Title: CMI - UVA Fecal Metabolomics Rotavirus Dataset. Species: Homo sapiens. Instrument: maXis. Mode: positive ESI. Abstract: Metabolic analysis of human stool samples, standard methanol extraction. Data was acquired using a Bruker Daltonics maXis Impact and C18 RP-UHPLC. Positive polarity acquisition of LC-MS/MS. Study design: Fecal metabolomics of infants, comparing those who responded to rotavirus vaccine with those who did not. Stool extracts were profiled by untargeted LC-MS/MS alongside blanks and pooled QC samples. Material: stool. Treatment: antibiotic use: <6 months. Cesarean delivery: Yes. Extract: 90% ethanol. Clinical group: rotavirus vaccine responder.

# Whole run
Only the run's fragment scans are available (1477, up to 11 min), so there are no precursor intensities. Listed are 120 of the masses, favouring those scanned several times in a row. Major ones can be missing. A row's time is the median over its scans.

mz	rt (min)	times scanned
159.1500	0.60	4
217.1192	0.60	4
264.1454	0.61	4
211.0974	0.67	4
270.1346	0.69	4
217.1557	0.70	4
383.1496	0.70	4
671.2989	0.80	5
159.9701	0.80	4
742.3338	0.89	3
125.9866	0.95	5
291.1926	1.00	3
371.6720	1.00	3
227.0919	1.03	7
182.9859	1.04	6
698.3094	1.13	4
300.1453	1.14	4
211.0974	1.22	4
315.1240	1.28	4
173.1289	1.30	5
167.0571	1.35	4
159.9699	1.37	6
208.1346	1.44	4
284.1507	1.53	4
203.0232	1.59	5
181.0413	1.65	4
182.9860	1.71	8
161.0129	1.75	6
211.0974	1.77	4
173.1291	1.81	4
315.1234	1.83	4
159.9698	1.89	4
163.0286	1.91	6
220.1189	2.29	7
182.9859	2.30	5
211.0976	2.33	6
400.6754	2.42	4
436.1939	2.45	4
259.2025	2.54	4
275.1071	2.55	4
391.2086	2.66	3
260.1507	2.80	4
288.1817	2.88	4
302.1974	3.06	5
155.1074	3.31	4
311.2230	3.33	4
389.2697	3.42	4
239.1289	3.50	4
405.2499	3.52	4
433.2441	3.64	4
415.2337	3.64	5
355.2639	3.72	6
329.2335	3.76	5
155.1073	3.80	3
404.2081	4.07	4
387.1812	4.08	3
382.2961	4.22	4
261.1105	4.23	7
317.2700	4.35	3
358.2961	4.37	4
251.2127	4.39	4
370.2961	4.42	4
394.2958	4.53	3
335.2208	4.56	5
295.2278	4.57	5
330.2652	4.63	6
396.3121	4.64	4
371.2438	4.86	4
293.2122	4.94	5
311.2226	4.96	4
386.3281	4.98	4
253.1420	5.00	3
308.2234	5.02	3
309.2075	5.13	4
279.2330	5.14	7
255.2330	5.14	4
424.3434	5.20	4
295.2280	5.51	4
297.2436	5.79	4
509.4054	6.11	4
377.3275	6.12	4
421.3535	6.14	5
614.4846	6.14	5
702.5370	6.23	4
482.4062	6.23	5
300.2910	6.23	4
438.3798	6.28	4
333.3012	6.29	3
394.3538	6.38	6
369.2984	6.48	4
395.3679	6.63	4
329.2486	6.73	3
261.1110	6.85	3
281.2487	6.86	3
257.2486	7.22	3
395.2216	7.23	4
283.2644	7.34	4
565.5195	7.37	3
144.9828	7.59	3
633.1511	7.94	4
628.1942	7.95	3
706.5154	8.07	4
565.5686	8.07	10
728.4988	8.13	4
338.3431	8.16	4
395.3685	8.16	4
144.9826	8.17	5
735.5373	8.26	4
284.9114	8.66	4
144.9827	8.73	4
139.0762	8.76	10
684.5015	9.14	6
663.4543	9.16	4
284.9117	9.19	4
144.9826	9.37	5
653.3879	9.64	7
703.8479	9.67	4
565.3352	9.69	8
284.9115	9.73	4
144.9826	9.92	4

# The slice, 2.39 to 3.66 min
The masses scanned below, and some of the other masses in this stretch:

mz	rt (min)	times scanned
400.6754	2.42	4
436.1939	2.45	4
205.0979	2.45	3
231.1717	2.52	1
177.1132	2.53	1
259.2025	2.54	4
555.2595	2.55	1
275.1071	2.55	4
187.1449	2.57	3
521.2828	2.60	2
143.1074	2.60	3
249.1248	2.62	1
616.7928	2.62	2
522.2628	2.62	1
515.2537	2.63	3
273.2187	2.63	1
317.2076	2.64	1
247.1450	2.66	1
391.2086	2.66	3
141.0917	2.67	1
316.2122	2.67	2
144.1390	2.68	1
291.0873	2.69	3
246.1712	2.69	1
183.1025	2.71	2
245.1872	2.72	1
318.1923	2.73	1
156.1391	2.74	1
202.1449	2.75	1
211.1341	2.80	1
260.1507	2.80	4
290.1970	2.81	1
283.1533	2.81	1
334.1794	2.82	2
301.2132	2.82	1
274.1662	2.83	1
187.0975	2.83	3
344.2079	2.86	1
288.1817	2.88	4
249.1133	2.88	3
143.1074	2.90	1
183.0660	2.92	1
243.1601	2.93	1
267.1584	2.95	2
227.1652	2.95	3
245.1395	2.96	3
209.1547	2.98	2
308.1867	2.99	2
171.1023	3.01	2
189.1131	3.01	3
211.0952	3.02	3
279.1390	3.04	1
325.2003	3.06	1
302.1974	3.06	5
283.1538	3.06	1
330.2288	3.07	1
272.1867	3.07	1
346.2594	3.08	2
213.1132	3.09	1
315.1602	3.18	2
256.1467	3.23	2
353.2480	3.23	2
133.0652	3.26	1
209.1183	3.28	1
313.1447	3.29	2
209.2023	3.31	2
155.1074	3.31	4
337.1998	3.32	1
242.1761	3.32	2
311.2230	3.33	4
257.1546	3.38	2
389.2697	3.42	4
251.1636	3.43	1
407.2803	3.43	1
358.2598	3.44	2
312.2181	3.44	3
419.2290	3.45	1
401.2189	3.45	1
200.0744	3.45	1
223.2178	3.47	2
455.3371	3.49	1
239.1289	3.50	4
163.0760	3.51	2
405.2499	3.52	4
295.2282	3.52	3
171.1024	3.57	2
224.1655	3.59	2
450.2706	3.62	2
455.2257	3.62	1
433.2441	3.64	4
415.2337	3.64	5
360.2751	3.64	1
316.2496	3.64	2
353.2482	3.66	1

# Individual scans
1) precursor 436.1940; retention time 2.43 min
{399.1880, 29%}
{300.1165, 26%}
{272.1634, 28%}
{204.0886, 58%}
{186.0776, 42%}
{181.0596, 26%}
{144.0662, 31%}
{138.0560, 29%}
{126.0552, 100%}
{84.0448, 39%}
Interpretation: Tentative composition C17H30N3O10+.

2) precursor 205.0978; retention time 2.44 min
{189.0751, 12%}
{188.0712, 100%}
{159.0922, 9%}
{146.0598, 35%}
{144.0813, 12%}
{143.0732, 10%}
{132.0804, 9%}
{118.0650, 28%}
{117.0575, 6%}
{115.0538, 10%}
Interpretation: C11H12N2O2, [M+H]+: Tryptophan or an isomer (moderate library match). NC(Cc1c[nH]c2ccccc12)C(=O)O. Belongs to Indoles and derivatives.
Peak assignments:
188.0712: C11H10NO2+ (loss of NH3)
159.0922: C10H11N2+ (loss of CH2O2)
146.0598: C9H8NO+ (loss of C2H5NO)
144.0813: C10H10N+ (loss of CH3NO2)
132.0804: C9H10N+ (loss of C2H3NO2)
118.0650: C8H8N+ (loss of C3H5NO2)
115.0538: C9H7+ (loss of C2H6N2O2)

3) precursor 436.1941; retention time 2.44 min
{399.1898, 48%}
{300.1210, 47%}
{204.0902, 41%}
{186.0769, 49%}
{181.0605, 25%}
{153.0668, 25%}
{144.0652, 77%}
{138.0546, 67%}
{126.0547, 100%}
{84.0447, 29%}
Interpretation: Tentative composition C17H30N3O10+. Confidence 0.53.
Peak assignments:
300.1210: C14H20O7+•
204.0902: C11H12N2O2+•
186.0769: C8H12NO4+
181.0605: C8H9N2O3+
153.0668: C7H9N2O2+
144.0652: C6H10NO3+
138.0546: C7H8NO2+
126.0547: C6H8NO2+
84.0447: C4H6NO+

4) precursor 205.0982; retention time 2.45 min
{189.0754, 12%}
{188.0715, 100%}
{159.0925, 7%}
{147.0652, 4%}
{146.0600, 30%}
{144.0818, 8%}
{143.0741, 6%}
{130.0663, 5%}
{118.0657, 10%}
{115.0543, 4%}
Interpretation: Level 2: Tryptophan | C11H12N2O2 | [M+H]+ | NC(Cc1c[nH]c2ccccc12)C(=O)O The isomer O=C(O)CNCc1c[nH]c2ccccc12 fits about as well. Class: Organoheterocyclic compounds / Indoles and derivatives.
Peak assignments:
188.0715: C11H10NO2+ (loss of NH3)
159.0925: C10H11N2+ (loss of CH2O2)
146.0600: C9H8NO+ (loss of C2H5NO)
144.0818: C10H10N+ (loss of CH3NO2)
130.0663: C9H8N+ (loss of C2H5NO2)
118.0657: C8H8N+ (loss of C3H5NO2)
115.0543: C9H7+ (loss of C2H6N2O2)

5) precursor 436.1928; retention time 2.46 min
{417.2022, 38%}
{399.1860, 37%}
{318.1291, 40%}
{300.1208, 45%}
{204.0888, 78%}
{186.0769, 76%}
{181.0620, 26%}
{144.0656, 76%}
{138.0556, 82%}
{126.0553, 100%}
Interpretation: Tentative composition C17H30N3O10+. Confidence 0.53.
Peak assignments:
318.1291: C12H20N3O7+
300.1208: C14H20O7+•
204.0888: C11H12N2O2+•
186.0769: C8H12NO4+
181.0620: C8H9N2O3+
144.0656: C6H10NO3+
138.0556: C7H8NO2+
126.0553: C6H8NO2+

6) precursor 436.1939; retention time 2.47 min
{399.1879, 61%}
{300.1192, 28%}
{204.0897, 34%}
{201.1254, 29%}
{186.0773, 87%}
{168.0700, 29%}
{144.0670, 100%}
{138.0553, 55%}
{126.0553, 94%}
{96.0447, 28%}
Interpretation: Tentative composition C17H30N3O10+. Confidence 0.53.
Peak assignments:
300.1192: C12H18N3O6+
204.0897: C11H12N2O2+•
186.0773: C8H12NO4+
138.0553: C7H8NO2+
126.0553: C6H8NO2+
96.0447: C5H6NO+

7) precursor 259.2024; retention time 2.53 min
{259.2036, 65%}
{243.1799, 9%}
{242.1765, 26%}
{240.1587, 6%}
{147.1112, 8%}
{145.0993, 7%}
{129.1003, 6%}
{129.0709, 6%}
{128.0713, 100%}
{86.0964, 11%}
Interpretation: C13H27N2O3+; most likely C13H26N2O3 as [M+H]+. No structure assigned. Confidence 0.83.
Peak assignments:
259.2036: C13H27N2O3+ (precursor)
242.1765: C13H24NO3+ (loss of NH3)
129.0709: C10H9+
128.0713: C6H10NO2+
86.0964: C5H12N+

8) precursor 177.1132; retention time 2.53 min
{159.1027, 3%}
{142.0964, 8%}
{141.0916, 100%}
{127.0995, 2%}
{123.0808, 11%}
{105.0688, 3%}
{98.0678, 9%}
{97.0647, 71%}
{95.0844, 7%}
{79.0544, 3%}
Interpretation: C8H17O4+; most likely C8H16O4 as [M+H]+. No structure assigned. Confidence 0.95.
Structure candidates for C8H16O4 [M+H]+, most likely first:
CC(O)C1(O)CCC(O)OC1C (in silico), p=0.18
2,3-Dihydropyrenophorolic acid, CC(O)CCC(O)CCC(=O)O, p=0.04
not listed, p=0.78
Peak assignments:
141.0916: C8H13O2+ (loss of 2 H2O)
123.0808: C8H11O+ (loss of 3 H2O)
97.0647: C6H9O+

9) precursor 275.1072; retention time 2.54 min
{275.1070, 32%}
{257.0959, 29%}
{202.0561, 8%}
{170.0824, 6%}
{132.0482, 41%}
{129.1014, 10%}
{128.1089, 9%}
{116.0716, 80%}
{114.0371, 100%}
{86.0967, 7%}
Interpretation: C11H19N2O4S+; most likely C11H18N2O4S as [M+H]+. No structure assigned. Confidence 0.93. Likely class: Carboxylic acids and derivatives.
Peak assignments:
275.1070: C11H19N2O4S+ (precursor)
257.0959: C11H17N2O3S+ (loss of H2O)
170.0824: C8H12NO3+
132.0482: C5H10NOS+
116.0716: C5H10NO2+
114.0371: C5H8NS+
86.0967: C5H12N+

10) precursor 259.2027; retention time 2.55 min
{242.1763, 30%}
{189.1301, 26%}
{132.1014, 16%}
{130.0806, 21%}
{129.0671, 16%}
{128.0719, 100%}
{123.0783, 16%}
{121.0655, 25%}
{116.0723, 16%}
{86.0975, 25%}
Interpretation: Losses from the precursor: NH3 to 242.1763.

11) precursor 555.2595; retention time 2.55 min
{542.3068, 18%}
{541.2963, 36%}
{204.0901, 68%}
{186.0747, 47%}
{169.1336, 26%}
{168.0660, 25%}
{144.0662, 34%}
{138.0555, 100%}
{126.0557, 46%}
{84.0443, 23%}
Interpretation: Low-mass fragments fit 169.1336 C9H17N2O+, 168.0660 C8H10NO3+, 144.0662 C6H10NO3+, 138.0555 C7H8NO2+, 126.0557 C6H8NO2+, 84.0443 C4H6NO+. Possible markers: 84.0443 (glutamate or glutamine fragment).

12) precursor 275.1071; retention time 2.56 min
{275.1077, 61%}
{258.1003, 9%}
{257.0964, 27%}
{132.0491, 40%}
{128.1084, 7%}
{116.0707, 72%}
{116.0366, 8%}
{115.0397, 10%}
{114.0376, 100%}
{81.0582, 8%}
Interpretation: C11H19N2O4S+; most likely C11H18N2O4S as [M+H]+. No structure assigned. Confidence 0.95.
Peak assignments:
275.1077: C11H19N2O4S+ (precursor)
257.0964: C11H17N2O3S+ (loss of H2O)
116.0707: C5H10NO2+
114.0376: C5H8NS+

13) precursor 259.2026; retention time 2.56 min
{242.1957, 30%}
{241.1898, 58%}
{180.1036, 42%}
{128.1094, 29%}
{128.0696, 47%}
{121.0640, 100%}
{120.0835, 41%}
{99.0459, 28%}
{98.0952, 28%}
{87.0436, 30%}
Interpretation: Tentative composition C13H27N2O3+.

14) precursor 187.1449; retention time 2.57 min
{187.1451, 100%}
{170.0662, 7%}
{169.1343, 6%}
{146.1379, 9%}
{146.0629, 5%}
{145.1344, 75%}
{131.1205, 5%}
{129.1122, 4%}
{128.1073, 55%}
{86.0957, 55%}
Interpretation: Composition C9H19N2O2+; not identified further. A better scan would help confirm this. Confidence 0.97.
Peak assignments:
187.1451: C9H19N2O2+ (precursor)
169.1343: C9H17N2O+ (loss of H2O)
145.1344: C7H17N2O+ (loss of C2H2O)
128.1073: C7H14NO+ (loss of C2H5NO)
86.0957: C5H12N+

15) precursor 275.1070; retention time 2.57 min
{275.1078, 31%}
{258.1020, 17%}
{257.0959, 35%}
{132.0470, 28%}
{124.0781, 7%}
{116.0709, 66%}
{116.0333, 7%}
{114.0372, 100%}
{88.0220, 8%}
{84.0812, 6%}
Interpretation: C11H19N2O4S+; most likely C11H18N2O4S as [M+H]+. No structure assigned. Confidence 0.93. Likely class: Carboxylic acids and derivatives.
Peak assignments:
275.1078: C11H19N2O4S+ (precursor)
257.0959: C11H17N2O3S+ (loss of H2O)
116.0709: C5H10NO2+
114.0372: C5H8NS+
88.0220: C3H6NS+
84.0812: C5H10N+

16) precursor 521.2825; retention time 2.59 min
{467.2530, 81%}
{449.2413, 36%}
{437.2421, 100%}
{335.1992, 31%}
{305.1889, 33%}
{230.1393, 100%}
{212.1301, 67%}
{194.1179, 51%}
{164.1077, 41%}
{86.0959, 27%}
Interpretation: C22H41N4O10+; most likely C22H40N4O10 as [M+H]+. No structure assigned.

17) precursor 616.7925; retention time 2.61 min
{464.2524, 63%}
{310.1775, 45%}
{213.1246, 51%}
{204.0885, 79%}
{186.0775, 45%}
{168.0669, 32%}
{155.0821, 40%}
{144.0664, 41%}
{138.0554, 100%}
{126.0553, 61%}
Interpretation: Low-mass fragments fit 155.0821 C7H11N2O2+, 138.0554 C7H8NO2+, 126.0553 C6H8NO2+.

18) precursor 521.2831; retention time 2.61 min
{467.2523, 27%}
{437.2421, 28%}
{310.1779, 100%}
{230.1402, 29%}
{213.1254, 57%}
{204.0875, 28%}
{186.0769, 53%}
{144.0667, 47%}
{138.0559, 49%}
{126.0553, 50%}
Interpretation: Tentative composition C22H41N4O10+. Confidence 0.59.
Peak assignments:
467.2523: C22H35N4O7+ (loss of 3 H2O)
310.1779: C17H26O5+•
204.0875: C8H14NO5+
186.0769: C8H12NO4+
144.0667: C6H10NO3+
138.0559: C7H8NO2+
126.0553: C6H8NO2+

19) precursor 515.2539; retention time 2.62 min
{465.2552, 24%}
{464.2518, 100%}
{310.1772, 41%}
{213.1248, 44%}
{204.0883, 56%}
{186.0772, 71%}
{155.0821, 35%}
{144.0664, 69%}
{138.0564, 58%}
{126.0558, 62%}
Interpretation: Low-mass fragments fit 155.0821 C7H11N2O2+.

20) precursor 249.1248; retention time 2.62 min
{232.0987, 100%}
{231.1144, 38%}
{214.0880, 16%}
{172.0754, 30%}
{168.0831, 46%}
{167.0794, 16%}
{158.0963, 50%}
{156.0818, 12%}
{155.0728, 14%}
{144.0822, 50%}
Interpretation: Tentative composition C13H17N2O3+. This ion alone may not settle the call.

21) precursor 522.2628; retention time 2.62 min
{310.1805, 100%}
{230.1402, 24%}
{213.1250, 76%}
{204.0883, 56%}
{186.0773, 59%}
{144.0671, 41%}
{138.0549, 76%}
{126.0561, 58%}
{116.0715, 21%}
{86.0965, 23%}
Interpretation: Low-mass fragments fit 138.0549 C7H8NO2+, 86.0965 C5H12N+. Possible markers: 86.0965 (leucine or isoleucine immonium).

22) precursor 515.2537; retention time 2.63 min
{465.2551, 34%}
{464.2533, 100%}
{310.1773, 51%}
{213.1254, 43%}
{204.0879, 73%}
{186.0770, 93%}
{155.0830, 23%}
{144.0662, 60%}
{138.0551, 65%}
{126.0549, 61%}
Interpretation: Low-mass fragments fit 144.0662 C6H10NO3+, 138.0551 C7H8NO2+, 126.0549 C6H8NO2+.

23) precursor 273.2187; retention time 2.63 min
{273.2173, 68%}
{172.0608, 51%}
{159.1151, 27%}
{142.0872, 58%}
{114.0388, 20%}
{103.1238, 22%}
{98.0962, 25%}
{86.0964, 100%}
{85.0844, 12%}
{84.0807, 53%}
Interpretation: Tentative composition C14H29N2O3+. Confidence 0.82.
Peak assignments:
273.2173: C14H29N2O3+ (precursor)
142.0872: C7H12NO2+
103.1238: C5H15N2+
98.0962: C6H12N+
86.0964: C5H12N+
84.0807: C5H10N+

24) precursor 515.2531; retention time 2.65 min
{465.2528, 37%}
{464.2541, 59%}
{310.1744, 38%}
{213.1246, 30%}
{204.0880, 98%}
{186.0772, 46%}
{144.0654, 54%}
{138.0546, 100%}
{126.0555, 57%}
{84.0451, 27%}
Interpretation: Low-mass fragments fit 144.0654 C6H10NO3+, 126.0555 C6H8NO2+, 84.0451 C4H6NO+. Possible markers: 84.0451 (glutamate or glutamine fragment).

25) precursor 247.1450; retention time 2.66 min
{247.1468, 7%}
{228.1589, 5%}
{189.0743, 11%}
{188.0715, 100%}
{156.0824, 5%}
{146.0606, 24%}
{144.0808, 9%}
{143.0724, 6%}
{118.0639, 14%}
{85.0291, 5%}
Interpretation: Composition C14H19N2O2+; not identified further. Confidence 1.00. Likely class: Carboxylic acids and derivatives.
Peak assignments:
247.1468: C14H19N2O2+ (precursor)
188.0715: C11H10NO2+ (loss of C3H9N)
146.0606: C9H8NO+
144.0808: C10H10N+
85.0291: C4H5O2+

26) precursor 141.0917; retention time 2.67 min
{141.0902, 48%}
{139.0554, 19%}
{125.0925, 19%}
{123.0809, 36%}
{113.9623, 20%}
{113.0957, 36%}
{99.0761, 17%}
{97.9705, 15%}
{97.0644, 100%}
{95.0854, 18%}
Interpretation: Composition C8H13O2+; not identified further. Confidence 0.98.
Structure candidates for C8H12O2 [M+H]+, most likely first:
Dimedone, CC1(C)CC(=O)CC(=O)C1, p=0.34
2-(2-methyl-3,4-dihydropyran-2-yl)acetaldehyde, CC1(CC=O)CCC=CO1, p=0.04
not listed, p=0.62
Peak assignments:
141.0902: C8H13O2+ (precursor)
123.0809: C8H11O+ (loss of H2O)
113.0957: C7H13O+ (loss of CO)
97.0644: C6H9O+ (loss of C2H4O)
95.0854: C7H11+ (loss of CH2O2)

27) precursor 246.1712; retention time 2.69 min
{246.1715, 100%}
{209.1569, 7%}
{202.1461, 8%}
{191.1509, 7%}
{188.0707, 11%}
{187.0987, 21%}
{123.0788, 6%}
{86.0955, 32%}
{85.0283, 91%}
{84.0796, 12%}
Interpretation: Composition C12H24NO4+; not identified further. Confidence 0.99.
Peak assignments:
246.1715: C12H24NO4+ (precursor)
85.0283: C4H5O2+

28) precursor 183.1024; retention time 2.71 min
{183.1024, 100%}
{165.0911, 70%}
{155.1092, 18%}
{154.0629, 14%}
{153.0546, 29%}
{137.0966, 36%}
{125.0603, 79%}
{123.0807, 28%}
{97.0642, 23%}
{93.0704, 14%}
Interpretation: Composition C10H15O3+; not identified further. Confidence 1.00.
Peak assignments:
183.1024: C10H15O3+ (precursor)
165.0911: C10H13O2+ (loss of H2O)
154.0629: C8H10O3+•
153.0546: C8H9O3+ (loss of C2H6)
137.0966: C9H13O+ (loss of CH2O2)
125.0603: C7H9O2+ (loss of C3H6O)
123.0807: C8H11O+ (loss of C2H4O2)
97.0642: C6H9O+ (loss of C4H6O2)
93.0704: C7H9+ (loss of C3H6O3)

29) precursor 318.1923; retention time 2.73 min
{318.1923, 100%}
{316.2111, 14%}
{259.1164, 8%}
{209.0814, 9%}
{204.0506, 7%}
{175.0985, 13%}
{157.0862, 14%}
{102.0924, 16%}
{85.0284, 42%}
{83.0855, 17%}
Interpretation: C15H28NO6+; most likely C15H27NO6 as [M+H]+. No structure assigned. Confidence 0.91.
Peak assignments:
318.1923: C15H28NO6+ (precursor)
204.0506: C7H10NO6+
157.0862: C8H13O3+
102.0924: C5H12NO+
85.0284: C4H5O2+
83.0855: C6H11+

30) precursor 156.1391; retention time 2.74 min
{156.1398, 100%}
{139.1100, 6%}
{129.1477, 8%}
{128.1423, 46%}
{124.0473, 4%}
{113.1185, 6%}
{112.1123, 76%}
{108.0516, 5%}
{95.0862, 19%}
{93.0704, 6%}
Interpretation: Composition C9H18NO+; not identified further. Possibly formed in the source. Confidence 0.92.
Peak assignments:
156.1398: C9H18NO+ (precursor)
112.1123: C7H14N+ (loss of C2H4O)
95.0862: C7H11+ (loss of C2H7NO)
93.0704: C7H9+

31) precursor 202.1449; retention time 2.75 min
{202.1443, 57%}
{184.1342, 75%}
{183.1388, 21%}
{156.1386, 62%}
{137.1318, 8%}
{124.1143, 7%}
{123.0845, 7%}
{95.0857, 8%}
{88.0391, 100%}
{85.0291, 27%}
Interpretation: Composition C10H20NO3+; not identified further. Confidence 0.97.
Peak assignments:
202.1443: C10H20NO3+ (precursor)
184.1342: C10H18NO2+ (loss of H2O)
156.1386: C9H18NO+ (loss of CH2O2)
95.0857: C7H11+
88.0391: C3H6NO2+
85.0291: C4H5O2+

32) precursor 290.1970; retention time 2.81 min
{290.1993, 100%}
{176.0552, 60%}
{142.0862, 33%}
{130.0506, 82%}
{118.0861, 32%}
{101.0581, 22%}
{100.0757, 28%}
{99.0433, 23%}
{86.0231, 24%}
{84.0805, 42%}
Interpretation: Low-mass fragments fit 142.0862 C7H12NO2+, 130.0506 C5H8NO3+, 118.0861 C5H12NO2+, 100.0757 C5H10NO+, 84.0805 C5H10N+. Possible markers: 84.0805 (lysine or pipecolate immonium).

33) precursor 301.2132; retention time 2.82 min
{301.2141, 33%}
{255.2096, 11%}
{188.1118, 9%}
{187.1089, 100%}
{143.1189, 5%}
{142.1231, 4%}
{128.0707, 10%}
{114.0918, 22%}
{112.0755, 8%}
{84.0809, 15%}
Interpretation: Composition C15H29N2O4+; not identified further. Confidence 0.98. Likely class: Carboxylic acids and derivatives.
Peak assignments:
301.2141: C15H29N2O4+ (precursor)
187.1089: C8H15N2O3+
143.1189: C7H15N2O+
142.1231: C8H16NO+
128.0707: C6H10NO2+
114.0918: C6H12NO+
112.0755: C6H10NO+
84.0809: C5H10N+

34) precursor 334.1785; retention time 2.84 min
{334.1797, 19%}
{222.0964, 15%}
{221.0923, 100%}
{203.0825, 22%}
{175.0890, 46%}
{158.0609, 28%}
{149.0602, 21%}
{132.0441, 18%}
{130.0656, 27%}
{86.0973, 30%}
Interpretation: Low-mass fragments fit 130.0656 C9H8N+. Possible markers: 130.0656 (indole methylene).

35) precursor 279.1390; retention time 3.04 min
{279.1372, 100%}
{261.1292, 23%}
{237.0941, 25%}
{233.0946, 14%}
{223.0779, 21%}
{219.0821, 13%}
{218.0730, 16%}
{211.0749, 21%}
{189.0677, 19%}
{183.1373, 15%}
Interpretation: Tentative composition C19H19O2+.

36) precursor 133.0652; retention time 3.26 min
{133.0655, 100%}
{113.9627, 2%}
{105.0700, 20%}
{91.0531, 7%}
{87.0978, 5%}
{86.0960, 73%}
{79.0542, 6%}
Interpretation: Losses from the precursor: CO to 105.0700. Low-mass fragments fit 105.0700 C8H9+, 79.0542 C6H7+.

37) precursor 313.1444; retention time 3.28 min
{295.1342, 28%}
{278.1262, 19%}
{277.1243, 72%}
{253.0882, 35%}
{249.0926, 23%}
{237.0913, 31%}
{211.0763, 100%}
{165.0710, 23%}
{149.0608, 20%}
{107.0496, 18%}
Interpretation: C19H21O4+; most likely C19H20O4 as [M+H]+. No structure assigned. Confidence 0.84.
Structure candidates for C19H20O4 [M+H]+, most likely first:
O=C1CCc2ccc(O)c(c2)-c2cc(ccc2O)CCC(O)C1, p=0.26
not listed, p=0.74
Peak assignments:
295.1342: C19H19O3+ (loss of H2O)
237.0913: C16H13O2+ (loss of C3H8O2)
211.0763: C14H11O2+
165.0710: C13H9+
149.0608: C9H9O2+
107.0496: C7H7O+

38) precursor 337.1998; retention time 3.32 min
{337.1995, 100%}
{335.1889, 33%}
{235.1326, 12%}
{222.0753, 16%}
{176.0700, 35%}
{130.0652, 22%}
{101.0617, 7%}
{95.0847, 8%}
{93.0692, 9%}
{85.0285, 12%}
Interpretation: Low-mass fragments fit 130.0652 C9H8N+, 85.0285 C4H5O2+. Possible markers: 130.0652 (indole methylene).

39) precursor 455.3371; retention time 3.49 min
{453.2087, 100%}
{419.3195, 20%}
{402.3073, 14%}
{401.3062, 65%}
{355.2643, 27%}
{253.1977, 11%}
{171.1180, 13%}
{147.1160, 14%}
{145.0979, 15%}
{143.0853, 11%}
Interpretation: Low-mass fragments fit 145.0979 C6H13N2O2+, 143.0853 C11H11+.

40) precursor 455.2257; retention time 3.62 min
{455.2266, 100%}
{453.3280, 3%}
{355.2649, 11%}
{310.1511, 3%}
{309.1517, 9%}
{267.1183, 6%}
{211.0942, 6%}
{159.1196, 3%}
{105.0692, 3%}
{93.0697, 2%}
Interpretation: Tentative composition C21H36NaO9+. This ion alone may not settle the call.

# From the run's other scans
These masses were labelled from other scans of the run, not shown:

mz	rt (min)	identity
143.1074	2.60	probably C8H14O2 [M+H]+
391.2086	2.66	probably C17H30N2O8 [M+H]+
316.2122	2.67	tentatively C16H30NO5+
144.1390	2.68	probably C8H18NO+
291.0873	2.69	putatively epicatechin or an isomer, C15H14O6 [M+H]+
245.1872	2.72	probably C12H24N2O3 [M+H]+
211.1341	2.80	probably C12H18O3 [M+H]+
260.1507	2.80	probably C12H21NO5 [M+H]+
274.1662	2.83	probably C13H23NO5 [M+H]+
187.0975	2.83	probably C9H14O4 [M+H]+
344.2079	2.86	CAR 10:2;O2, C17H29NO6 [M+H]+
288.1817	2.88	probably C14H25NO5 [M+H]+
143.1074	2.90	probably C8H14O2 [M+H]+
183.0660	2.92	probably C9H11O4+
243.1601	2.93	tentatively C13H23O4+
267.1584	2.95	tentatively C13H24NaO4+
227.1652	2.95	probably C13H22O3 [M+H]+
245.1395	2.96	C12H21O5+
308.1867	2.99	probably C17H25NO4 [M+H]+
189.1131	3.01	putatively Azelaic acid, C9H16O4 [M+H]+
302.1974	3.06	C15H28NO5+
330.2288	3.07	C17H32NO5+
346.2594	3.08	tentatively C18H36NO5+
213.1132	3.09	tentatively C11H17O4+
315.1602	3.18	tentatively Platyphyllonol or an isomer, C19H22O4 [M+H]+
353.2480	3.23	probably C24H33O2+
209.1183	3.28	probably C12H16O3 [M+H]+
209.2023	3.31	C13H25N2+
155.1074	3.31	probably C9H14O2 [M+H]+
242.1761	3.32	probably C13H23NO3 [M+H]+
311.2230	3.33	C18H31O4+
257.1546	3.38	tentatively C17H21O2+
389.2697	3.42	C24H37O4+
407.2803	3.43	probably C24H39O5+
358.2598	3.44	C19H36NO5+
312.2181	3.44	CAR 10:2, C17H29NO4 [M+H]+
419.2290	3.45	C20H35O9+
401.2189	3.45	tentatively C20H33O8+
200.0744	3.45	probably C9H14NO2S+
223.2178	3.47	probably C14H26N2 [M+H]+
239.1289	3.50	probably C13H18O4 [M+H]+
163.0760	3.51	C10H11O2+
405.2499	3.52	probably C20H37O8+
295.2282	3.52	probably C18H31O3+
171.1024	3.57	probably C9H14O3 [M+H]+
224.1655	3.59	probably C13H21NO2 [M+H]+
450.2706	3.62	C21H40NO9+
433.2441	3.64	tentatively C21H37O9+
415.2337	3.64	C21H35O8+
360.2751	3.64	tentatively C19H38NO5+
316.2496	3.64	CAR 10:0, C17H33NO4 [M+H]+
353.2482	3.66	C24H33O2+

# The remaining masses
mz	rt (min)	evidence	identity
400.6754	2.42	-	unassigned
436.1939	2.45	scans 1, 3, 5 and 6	tentatively C17H30N3O10+
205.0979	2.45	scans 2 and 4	putatively Tryptophan or an isomer, C11H12N2O2 [M+H]+
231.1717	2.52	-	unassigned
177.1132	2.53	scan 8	probably C8H16O4 [M+H]+
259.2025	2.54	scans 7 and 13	probably C13H26N2O3 [M+H]+
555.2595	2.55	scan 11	unassigned
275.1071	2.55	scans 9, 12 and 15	probably C11H18N2O4S [M+H]+
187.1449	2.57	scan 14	probably C9H19N2O2+
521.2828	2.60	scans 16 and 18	probably C22H40N4O10 [M+H]+
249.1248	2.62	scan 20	tentatively C13H17N2O3+
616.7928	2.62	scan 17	unassigned
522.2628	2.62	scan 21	unassigned
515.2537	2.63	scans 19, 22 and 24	unassigned
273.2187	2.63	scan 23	tentatively C14H29N2O3+
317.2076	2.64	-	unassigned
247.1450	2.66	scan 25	C14H19N2O2+
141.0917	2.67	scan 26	C8H13O2+
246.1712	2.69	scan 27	C12H24NO4+
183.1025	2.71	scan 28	C10H15O3+
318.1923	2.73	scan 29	probably C15H27NO6 [M+H]+
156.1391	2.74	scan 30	probably C9H18NO+
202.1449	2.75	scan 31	C10H20NO3+
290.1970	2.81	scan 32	unassigned
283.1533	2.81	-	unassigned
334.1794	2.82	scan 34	unassigned
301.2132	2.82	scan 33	C15H29N2O4+
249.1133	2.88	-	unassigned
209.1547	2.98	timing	probably [M+H-H2O]+ of the molecule that gives 227.1652 (C13H22O3)
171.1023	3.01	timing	probably [M+H-H2O]+ of the molecule that gives 189.1131 (putatively Azelaic acid)
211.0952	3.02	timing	probably [M+Na]+ of the molecule that gives 189.1131 (putatively Azelaic acid)
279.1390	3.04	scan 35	tentatively C19H19O2+
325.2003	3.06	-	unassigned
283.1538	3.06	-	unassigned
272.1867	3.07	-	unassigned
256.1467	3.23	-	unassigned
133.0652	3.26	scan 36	unassigned
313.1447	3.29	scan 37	probably C19H20O4 [M+H]+
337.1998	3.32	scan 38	unassigned
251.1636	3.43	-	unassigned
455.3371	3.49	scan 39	unassigned
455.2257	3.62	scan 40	tentatively C21H36NaO9+

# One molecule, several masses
- At 2.95 min, 2 masses probably come from one molecule, C13H22O3: 227.1652 [M+H]+ and 209.1547 [M+H-H2O]+.
- At 3.01 min, 3 masses probably come from one molecule, putatively Azelaic acid (C9H16O4): 189.1131 [M+H]+, 211.0952 [M+Na]+ and 171.1023 [M+H-H2O]+.